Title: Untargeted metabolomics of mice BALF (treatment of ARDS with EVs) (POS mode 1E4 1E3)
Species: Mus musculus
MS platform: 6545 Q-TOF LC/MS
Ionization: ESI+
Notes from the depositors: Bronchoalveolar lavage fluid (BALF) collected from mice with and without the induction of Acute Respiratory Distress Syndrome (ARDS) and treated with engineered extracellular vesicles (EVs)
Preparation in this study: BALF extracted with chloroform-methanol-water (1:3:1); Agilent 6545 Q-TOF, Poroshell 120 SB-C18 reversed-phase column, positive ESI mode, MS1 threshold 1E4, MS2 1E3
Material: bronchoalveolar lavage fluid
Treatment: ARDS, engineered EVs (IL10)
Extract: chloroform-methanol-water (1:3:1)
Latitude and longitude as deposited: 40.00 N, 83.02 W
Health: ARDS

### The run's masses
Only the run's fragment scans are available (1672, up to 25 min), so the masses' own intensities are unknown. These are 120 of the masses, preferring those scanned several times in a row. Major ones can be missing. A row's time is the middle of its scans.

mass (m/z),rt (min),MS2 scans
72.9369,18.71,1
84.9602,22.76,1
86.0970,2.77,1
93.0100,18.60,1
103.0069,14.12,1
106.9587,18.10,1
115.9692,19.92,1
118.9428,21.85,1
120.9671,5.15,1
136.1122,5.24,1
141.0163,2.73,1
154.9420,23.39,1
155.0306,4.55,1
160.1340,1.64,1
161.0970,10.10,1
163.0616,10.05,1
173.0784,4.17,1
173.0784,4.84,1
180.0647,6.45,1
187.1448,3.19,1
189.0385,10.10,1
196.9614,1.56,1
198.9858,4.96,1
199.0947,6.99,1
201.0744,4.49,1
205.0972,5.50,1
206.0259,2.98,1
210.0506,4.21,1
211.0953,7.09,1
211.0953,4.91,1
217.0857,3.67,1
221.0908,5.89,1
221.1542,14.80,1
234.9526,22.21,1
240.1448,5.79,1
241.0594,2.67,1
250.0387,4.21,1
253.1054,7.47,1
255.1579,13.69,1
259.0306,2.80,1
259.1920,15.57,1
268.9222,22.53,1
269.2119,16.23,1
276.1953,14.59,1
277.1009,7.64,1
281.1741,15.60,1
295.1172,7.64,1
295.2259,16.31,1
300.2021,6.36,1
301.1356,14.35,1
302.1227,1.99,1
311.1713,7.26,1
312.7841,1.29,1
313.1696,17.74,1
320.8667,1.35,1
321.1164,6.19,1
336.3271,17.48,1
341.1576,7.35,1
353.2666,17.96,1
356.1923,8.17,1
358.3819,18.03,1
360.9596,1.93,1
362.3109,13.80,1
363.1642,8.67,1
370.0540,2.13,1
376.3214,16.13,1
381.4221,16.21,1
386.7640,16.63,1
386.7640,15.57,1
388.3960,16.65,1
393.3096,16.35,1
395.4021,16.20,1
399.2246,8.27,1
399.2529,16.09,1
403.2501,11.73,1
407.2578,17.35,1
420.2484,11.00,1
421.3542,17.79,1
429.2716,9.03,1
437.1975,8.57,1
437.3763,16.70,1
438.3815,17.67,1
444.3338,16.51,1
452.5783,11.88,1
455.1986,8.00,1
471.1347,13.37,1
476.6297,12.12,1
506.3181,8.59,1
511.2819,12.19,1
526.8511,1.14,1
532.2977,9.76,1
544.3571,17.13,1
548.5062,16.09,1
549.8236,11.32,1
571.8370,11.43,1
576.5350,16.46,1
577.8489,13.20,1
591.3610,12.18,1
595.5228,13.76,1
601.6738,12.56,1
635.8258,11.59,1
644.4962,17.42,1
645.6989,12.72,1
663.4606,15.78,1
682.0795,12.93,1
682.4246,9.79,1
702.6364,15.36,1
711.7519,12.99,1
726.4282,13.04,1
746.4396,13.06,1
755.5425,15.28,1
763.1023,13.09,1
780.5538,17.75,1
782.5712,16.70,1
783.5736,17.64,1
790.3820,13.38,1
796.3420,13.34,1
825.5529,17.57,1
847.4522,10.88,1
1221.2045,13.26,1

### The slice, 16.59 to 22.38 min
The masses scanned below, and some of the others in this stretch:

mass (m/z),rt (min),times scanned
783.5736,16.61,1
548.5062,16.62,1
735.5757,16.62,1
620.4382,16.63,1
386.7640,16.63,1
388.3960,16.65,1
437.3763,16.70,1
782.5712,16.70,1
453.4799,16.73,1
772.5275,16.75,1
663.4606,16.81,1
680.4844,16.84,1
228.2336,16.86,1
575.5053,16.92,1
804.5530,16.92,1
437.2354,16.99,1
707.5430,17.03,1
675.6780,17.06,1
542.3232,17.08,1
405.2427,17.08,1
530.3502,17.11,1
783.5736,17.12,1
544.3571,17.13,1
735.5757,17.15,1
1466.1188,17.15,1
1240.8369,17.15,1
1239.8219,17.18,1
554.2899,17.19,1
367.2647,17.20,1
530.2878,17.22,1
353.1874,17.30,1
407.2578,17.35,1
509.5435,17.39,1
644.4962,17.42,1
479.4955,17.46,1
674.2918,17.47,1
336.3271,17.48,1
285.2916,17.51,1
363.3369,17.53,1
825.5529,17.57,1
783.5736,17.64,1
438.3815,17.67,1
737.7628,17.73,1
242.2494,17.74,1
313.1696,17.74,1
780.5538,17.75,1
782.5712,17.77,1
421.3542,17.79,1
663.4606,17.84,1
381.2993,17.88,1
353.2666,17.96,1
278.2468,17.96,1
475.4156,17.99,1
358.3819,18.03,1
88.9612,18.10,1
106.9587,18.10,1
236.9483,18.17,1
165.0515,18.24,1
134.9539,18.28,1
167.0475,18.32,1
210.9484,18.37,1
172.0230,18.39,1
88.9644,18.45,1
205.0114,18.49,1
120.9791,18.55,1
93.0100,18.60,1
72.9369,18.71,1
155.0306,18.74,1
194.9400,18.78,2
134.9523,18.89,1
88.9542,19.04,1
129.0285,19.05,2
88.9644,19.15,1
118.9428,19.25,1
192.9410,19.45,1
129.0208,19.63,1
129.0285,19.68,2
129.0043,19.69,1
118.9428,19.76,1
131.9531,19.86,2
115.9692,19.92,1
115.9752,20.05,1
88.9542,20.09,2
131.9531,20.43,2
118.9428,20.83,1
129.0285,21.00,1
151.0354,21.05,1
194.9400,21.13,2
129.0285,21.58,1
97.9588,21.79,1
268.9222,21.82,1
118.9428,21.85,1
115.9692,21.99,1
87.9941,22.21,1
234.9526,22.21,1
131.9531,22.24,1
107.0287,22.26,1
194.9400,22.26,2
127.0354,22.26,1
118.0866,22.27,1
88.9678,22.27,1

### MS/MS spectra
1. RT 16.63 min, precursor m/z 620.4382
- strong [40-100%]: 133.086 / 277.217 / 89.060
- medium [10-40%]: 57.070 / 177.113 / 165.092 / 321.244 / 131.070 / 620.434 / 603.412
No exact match. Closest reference: Nonoxynol-9, CCCCCCCCCc1ccc(OCCOCCOCCOCCOCCOCCOCCOCCOCCO)cc1 ([M+NH4]+ 634.4525), shifted by -14.0157 (-CH2). So [M+NH4]+ of C32H58O10. The link is tentative.
Peak formulas, by exact mass:
  57.070: C4H9+
  89.060: C4H9O2+
  131.070: C6H11O3+
  133.086: C6H13O3+
  165.092: C10H13O2+
  177.113: C8H17O4+
  277.217: C18H29O2+
  321.244: C20H33O3+
  603.412: C32H59O10+ loss of NH3
  620.434: precursor

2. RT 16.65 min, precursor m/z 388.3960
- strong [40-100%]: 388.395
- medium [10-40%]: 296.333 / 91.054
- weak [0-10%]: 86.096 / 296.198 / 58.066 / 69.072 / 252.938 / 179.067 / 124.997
Ion formula C27H50N+; adduct and structure open. (p = 1.00). Likely class: Benzene and substituted derivatives.
Peak formulas, by exact mass:
  58.066: C3H8N+
  86.096: C5H12N+
  91.054: C7H7+
  296.333: C20H42N+ loss of C7H8
  388.395: precursor

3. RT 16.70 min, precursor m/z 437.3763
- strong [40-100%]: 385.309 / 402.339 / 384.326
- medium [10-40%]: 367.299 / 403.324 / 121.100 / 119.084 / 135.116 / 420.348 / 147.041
Precursor loses NH3 to 420.348, H2O + NH3 to 402.339. Tentative formulas, best first: C26H49N2O3+, score 0.86. Top candidate: [M+H]+ of C26H48N2O3. If C26H49N2O3+: fragments: 420.348 C26H46NO3+, 402.339 C26H44NO2+, 384.326 C26H42NO+, 367.299 C21H39N2O3+, 135.116 C10H15+, 121.100 C9H13+. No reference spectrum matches.

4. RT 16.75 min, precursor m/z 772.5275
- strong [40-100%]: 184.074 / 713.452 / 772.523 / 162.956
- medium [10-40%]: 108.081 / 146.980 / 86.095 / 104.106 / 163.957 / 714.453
Precursor loses C3H9N to 713.452. No confident formula. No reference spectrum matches.

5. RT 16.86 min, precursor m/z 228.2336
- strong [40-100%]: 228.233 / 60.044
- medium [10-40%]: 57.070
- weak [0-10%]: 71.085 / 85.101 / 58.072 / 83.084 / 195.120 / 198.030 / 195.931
C14H30NO+; most likely C14H29NO as [M+H]+. No structure assigned. (p = 0.89).
Peak formulas, by exact mass:
  57.070: C4H9+
  60.044: C2H6NO+
  71.085: C5H11+
  85.101: C6H13+
  228.233: precursor
Ranked candidates for C14H29NO [M+H]+:
  N-dodecylacetamide, CCCCCCCCCCCCNC(C)=O: 0.48
  none of these: 0.52

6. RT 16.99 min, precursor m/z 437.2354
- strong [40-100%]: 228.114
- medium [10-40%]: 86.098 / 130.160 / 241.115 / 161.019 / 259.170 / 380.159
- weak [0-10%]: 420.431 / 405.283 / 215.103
No confident formula. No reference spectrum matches.

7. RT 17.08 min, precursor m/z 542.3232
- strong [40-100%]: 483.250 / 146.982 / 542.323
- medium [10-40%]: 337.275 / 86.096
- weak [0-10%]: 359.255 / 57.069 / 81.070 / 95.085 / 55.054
C26H50NNaO7P+; most likely C26H50NO7P as [M+Na]+. No structure assigned. (p = 0.95). Likely class: Glycerophospholipids.
Peak formulas, by exact mass:
  55.054: C4H7+
  57.069: C4H9+
  81.070: C6H9+
  86.096: C5H12N+
  95.085: C7H11+
  146.982: C2H5NaO4P+
  337.275: C21H37O3+
  359.255: C21H36NaO3+
  483.250: C23H41NaO7P+ loss of C3H9N
  542.323: precursor

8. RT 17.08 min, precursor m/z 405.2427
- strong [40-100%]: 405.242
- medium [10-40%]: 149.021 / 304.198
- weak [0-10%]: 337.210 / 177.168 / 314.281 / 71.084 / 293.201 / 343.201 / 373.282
Tentative composition C25H34NaO3+. Another ion of the same compound would help confirm this.

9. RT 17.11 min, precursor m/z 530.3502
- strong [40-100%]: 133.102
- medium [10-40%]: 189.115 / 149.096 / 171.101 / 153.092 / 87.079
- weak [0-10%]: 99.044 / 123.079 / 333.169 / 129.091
Ion formula C31H48NO6+; adduct and structure open. (p = 0.92).
Peak formulas, by exact mass:
  99.044: C5H7O2+
  129.091: C7H13O2+
  133.102: C10H13+
  149.096: C10H13O+
  153.092: C9H13O2+
  171.101: C9H15O3+
  189.115: C12H15NO+•
  333.169: C19H25O5+

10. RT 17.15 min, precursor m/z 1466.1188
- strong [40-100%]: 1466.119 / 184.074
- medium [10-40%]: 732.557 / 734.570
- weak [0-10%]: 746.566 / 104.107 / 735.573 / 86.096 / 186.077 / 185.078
No confident formula. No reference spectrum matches.

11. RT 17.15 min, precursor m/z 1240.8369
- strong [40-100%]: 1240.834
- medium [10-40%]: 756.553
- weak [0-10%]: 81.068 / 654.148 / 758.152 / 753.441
Tentative composition C62H111N11NaO13+. (p = 0.52)

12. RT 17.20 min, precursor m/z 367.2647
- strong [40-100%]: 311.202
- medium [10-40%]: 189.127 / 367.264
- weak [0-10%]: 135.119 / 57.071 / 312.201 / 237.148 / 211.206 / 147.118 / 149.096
Tentative composition C25H35O2+. (p = 0.79).
Peak formulas, by exact mass:
  189.127: C13H17O+
  311.202: C21H27O2+ loss of C4H8
  367.264: precursor

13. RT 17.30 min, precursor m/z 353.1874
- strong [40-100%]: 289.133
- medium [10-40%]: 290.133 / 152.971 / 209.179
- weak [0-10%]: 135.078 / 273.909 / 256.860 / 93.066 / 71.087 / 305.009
Tentative composition C21H25N2O3+. (p = 0.86).
Peak formulas, by exact mass:
  71.087: C5H11+
  93.066: C2H9N2O2+
  135.078: C4H11N2O3+
  289.133: C19H17N2O+
  290.133: C20H18O2+•

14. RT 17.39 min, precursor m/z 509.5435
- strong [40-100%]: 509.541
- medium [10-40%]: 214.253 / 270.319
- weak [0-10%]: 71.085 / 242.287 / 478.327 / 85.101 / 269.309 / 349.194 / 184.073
No confident formula. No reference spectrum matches.

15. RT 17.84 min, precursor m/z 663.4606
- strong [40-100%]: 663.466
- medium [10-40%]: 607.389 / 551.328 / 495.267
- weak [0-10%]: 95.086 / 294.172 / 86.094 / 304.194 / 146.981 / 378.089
No confident formula. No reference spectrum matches.

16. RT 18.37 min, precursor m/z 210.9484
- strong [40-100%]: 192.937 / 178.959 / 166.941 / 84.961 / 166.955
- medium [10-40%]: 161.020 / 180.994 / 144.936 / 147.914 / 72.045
Precursor loses H2O to 192.937. No confident formula. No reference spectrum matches.

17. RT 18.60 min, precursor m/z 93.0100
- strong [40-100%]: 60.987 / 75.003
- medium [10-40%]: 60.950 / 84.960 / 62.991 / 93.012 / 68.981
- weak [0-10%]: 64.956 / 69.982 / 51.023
Tentative composition C3H6ClO+. Much of the strong signal is not assigned to this ion.

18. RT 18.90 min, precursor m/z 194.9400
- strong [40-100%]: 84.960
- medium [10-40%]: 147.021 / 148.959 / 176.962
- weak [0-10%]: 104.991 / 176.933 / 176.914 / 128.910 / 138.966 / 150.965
Reads as inorganic or metal-containing ion. (p = 0.80)

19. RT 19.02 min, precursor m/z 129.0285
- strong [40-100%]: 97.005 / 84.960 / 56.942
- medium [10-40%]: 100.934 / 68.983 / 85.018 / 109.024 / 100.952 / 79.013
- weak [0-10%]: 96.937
Reads as inorganic or metal-containing ion. This scan alone may not settle the call. (p = 0.78)

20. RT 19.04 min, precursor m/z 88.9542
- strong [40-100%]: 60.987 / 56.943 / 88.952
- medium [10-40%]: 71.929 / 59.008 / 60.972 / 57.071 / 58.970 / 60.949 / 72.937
Reads as inorganic or metal-containing ion. (p = 0.80)

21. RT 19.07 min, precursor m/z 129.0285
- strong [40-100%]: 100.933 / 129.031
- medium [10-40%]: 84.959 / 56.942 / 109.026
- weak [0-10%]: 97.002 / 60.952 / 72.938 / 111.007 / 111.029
Reads as inorganic or metal-containing ion. (p = 0.80)

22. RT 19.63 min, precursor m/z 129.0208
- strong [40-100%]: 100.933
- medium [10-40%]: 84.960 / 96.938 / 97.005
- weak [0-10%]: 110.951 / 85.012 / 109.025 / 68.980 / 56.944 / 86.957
Reads as inorganic or metal-containing ion. (p = 0.80)

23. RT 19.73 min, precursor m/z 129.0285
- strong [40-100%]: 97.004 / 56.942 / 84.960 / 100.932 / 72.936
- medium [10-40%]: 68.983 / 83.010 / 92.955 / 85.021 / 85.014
Reads as inorganic or metal-containing ion. This scan alone may not settle the call. (p = 0.78)

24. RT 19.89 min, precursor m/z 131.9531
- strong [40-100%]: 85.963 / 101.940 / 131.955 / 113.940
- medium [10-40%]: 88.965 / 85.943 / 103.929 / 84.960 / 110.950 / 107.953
Reads as inorganic or metal-containing ion. (p = 0.80)

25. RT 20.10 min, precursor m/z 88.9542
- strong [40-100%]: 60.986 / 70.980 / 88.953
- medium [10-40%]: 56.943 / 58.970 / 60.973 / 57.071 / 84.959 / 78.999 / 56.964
Reads as inorganic or metal-containing ion. (p = 0.80)

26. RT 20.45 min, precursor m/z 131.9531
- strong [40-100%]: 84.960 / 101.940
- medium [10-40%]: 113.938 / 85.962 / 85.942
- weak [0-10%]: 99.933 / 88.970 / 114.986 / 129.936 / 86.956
Reads as inorganic or metal-containing ion. (p = 0.80)

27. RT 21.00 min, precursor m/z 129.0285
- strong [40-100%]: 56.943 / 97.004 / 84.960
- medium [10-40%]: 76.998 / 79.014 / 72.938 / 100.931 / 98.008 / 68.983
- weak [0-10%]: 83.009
Reads as inorganic or metal-containing ion. This scan alone may not settle the call. (p = 0.78)

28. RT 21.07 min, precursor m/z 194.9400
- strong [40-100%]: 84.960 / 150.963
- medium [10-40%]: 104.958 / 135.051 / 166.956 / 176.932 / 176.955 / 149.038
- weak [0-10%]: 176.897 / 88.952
Reads as inorganic or metal-containing ion. This scan alone may not settle the call. (p = 0.78)

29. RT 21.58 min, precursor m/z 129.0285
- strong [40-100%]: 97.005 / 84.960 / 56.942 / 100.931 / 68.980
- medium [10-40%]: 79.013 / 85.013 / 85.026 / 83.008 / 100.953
Reads as inorganic or metal-containing ion. This scan alone may not settle the call. (p = 0.77)

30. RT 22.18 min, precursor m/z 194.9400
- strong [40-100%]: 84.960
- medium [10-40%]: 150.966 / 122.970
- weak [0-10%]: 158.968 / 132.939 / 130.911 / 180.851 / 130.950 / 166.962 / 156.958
Reads as inorganic or metal-containing ion. (p = 0.80)

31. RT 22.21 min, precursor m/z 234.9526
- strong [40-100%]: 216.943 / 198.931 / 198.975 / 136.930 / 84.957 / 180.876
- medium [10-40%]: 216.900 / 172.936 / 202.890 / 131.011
Precursor loses HCl to 198.975, 2 H2O to 198.931. No confident formula. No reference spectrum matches.

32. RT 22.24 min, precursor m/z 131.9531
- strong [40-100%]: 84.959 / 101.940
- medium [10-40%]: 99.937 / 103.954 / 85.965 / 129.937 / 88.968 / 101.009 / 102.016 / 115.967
Reads as inorganic or metal-containing ion. (p = 0.80)

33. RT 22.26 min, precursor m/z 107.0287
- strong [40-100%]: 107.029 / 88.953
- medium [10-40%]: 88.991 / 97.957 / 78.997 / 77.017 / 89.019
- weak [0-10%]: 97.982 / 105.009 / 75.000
Precursor loses H2O to 89.019, C2H4 to 78.997, CH2O to 77.017. No confident formula. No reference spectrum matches.

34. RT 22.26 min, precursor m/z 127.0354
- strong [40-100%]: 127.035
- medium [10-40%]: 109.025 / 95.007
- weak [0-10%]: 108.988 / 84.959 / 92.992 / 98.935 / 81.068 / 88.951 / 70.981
Probably not a sample metabolite as such: magnesium adduct ion, MgC3H7N2O2+. This scan alone may not settle the call. (p = 0.63)

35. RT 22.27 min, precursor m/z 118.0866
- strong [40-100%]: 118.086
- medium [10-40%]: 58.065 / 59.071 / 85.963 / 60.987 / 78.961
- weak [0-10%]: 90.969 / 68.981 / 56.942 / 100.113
Ion formula C5H12NO2+; adduct and structure open.

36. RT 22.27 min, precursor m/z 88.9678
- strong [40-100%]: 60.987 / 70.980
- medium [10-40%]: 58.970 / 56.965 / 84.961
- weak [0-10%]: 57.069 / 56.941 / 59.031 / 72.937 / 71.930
Reads as inorganic or metal-containing ion. (p = 0.80)

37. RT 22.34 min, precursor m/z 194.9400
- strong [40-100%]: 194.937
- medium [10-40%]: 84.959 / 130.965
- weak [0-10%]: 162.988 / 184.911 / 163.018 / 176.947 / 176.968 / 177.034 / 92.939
Reads as inorganic or metal-containing ion. This scan alone may not settle the call. (p = 0.78)

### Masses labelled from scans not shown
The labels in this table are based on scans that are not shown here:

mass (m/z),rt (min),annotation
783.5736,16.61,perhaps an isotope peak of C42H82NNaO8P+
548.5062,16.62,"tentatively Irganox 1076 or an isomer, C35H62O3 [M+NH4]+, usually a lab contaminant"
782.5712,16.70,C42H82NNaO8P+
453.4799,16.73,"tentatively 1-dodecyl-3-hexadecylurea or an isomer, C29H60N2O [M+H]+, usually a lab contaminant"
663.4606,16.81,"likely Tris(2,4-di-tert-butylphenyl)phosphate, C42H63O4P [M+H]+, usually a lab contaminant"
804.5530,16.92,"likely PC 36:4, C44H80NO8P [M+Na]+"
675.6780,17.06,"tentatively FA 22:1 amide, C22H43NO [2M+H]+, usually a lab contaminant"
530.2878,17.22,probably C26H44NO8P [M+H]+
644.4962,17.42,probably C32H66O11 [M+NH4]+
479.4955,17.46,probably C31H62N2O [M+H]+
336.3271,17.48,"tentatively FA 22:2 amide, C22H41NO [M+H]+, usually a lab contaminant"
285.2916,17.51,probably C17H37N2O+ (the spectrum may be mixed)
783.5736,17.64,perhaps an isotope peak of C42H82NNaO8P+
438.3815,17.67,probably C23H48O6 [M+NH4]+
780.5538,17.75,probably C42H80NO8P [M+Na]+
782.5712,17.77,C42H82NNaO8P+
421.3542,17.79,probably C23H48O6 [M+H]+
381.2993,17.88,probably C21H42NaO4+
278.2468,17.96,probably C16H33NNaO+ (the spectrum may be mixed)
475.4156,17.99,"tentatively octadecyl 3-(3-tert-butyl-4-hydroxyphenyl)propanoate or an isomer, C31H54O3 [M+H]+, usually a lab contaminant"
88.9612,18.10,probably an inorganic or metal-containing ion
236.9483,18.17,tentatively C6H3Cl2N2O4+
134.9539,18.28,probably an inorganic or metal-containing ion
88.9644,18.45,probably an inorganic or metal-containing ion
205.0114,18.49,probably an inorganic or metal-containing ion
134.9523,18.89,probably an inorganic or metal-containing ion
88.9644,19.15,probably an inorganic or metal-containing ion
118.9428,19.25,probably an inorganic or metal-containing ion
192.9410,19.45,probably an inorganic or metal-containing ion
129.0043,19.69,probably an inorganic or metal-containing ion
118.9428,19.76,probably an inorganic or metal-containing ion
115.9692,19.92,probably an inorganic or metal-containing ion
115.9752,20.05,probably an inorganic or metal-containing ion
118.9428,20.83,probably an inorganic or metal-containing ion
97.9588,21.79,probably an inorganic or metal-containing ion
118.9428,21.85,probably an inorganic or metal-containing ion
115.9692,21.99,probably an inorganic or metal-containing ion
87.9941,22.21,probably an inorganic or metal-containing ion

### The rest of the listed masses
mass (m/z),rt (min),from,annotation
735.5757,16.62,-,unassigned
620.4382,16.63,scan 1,probably C32H58O10 [M+NH4]+
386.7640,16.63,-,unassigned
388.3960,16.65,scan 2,C27H50N+
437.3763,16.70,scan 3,unassigned
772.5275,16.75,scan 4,unassigned
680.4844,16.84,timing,"probably [M+NH4]+ of the molecule that gives 663.4606 (likely Tris(2,4-di-tert-butylphenyl)phosphate), usually a lab contaminant"
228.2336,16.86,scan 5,probably C14H29NO [M+H]+
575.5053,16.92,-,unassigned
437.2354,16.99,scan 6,unassigned
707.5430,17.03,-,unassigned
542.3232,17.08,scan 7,probably C26H50NO7P [M+Na]+
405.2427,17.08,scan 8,tentatively C25H34NaO3+
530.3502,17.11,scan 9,C31H48NO6+
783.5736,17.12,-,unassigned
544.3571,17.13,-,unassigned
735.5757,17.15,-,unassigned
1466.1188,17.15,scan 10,unassigned
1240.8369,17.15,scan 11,tentatively C62H111N11NaO13+
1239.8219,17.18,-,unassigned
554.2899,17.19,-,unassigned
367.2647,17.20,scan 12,tentatively C25H35O2+
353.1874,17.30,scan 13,tentatively C21H25N2O3+
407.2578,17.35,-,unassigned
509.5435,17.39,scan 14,unassigned
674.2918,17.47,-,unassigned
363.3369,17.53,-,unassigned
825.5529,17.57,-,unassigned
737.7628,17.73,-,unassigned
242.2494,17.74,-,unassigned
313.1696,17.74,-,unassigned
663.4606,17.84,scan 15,unassigned
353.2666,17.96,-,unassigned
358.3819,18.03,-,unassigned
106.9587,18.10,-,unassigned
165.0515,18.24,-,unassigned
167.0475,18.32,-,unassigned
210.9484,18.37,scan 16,unassigned
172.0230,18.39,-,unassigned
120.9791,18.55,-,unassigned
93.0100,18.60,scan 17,tentatively C3H6ClO+ (the spectrum may be mixed)
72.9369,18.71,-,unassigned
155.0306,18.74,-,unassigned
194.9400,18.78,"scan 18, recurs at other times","probably an inorganic or metal-containing ion (perhaps background, or a peak's tail)"
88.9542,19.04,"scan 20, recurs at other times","probably an inorganic or metal-containing ion (perhaps background, or a peak's tail)"
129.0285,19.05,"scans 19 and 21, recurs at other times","probably an inorganic or metal-containing ion (perhaps background, or a peak's tail)"
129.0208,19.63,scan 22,probably an inorganic or metal-containing ion
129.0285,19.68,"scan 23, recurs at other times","probably an inorganic or metal-containing ion (perhaps background, or a peak's tail)"
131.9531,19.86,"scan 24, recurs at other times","probably an inorganic or metal-containing ion (perhaps background, or a peak's tail)"
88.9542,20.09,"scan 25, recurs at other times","probably an inorganic or metal-containing ion (perhaps background, or a peak's tail)"
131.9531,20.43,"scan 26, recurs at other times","probably an inorganic or metal-containing ion (perhaps background, or a peak's tail)"
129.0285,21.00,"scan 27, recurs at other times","probably an inorganic or metal-containing ion (perhaps background, or a peak's tail)"
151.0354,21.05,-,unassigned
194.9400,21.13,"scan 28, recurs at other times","probably an inorganic or metal-containing ion (perhaps background, or a peak's tail)"
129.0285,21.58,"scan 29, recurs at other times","probably an inorganic or metal-containing ion (perhaps background, or a peak's tail)"
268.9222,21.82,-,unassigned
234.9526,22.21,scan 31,unassigned
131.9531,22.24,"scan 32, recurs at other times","probably an inorganic or metal-containing ion (perhaps background, or a peak's tail)"
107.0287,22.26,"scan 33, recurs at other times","unassigned (perhaps background, or a peak's tail)"
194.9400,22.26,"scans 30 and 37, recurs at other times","probably an inorganic or metal-containing ion (perhaps background, or a peak's tail)"
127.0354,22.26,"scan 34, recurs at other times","probably a magnesium adduct ion (perhaps background, or a peak's tail)"
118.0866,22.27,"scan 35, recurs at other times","probably C5H12NO2+ (perhaps background, or a peak's tail)"
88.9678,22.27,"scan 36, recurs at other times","probably an inorganic or metal-containing ion (perhaps background, or a peak's tail)"

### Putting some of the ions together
- At 16.81 min, 2 masses probably come from one molecule, likely Tris(2,4-di-tert-butylphenyl)phosphate (C42H63O4P), usually a lab contaminant: 663.4606 [M+H]+ and 680.4844 [M+NH4]+.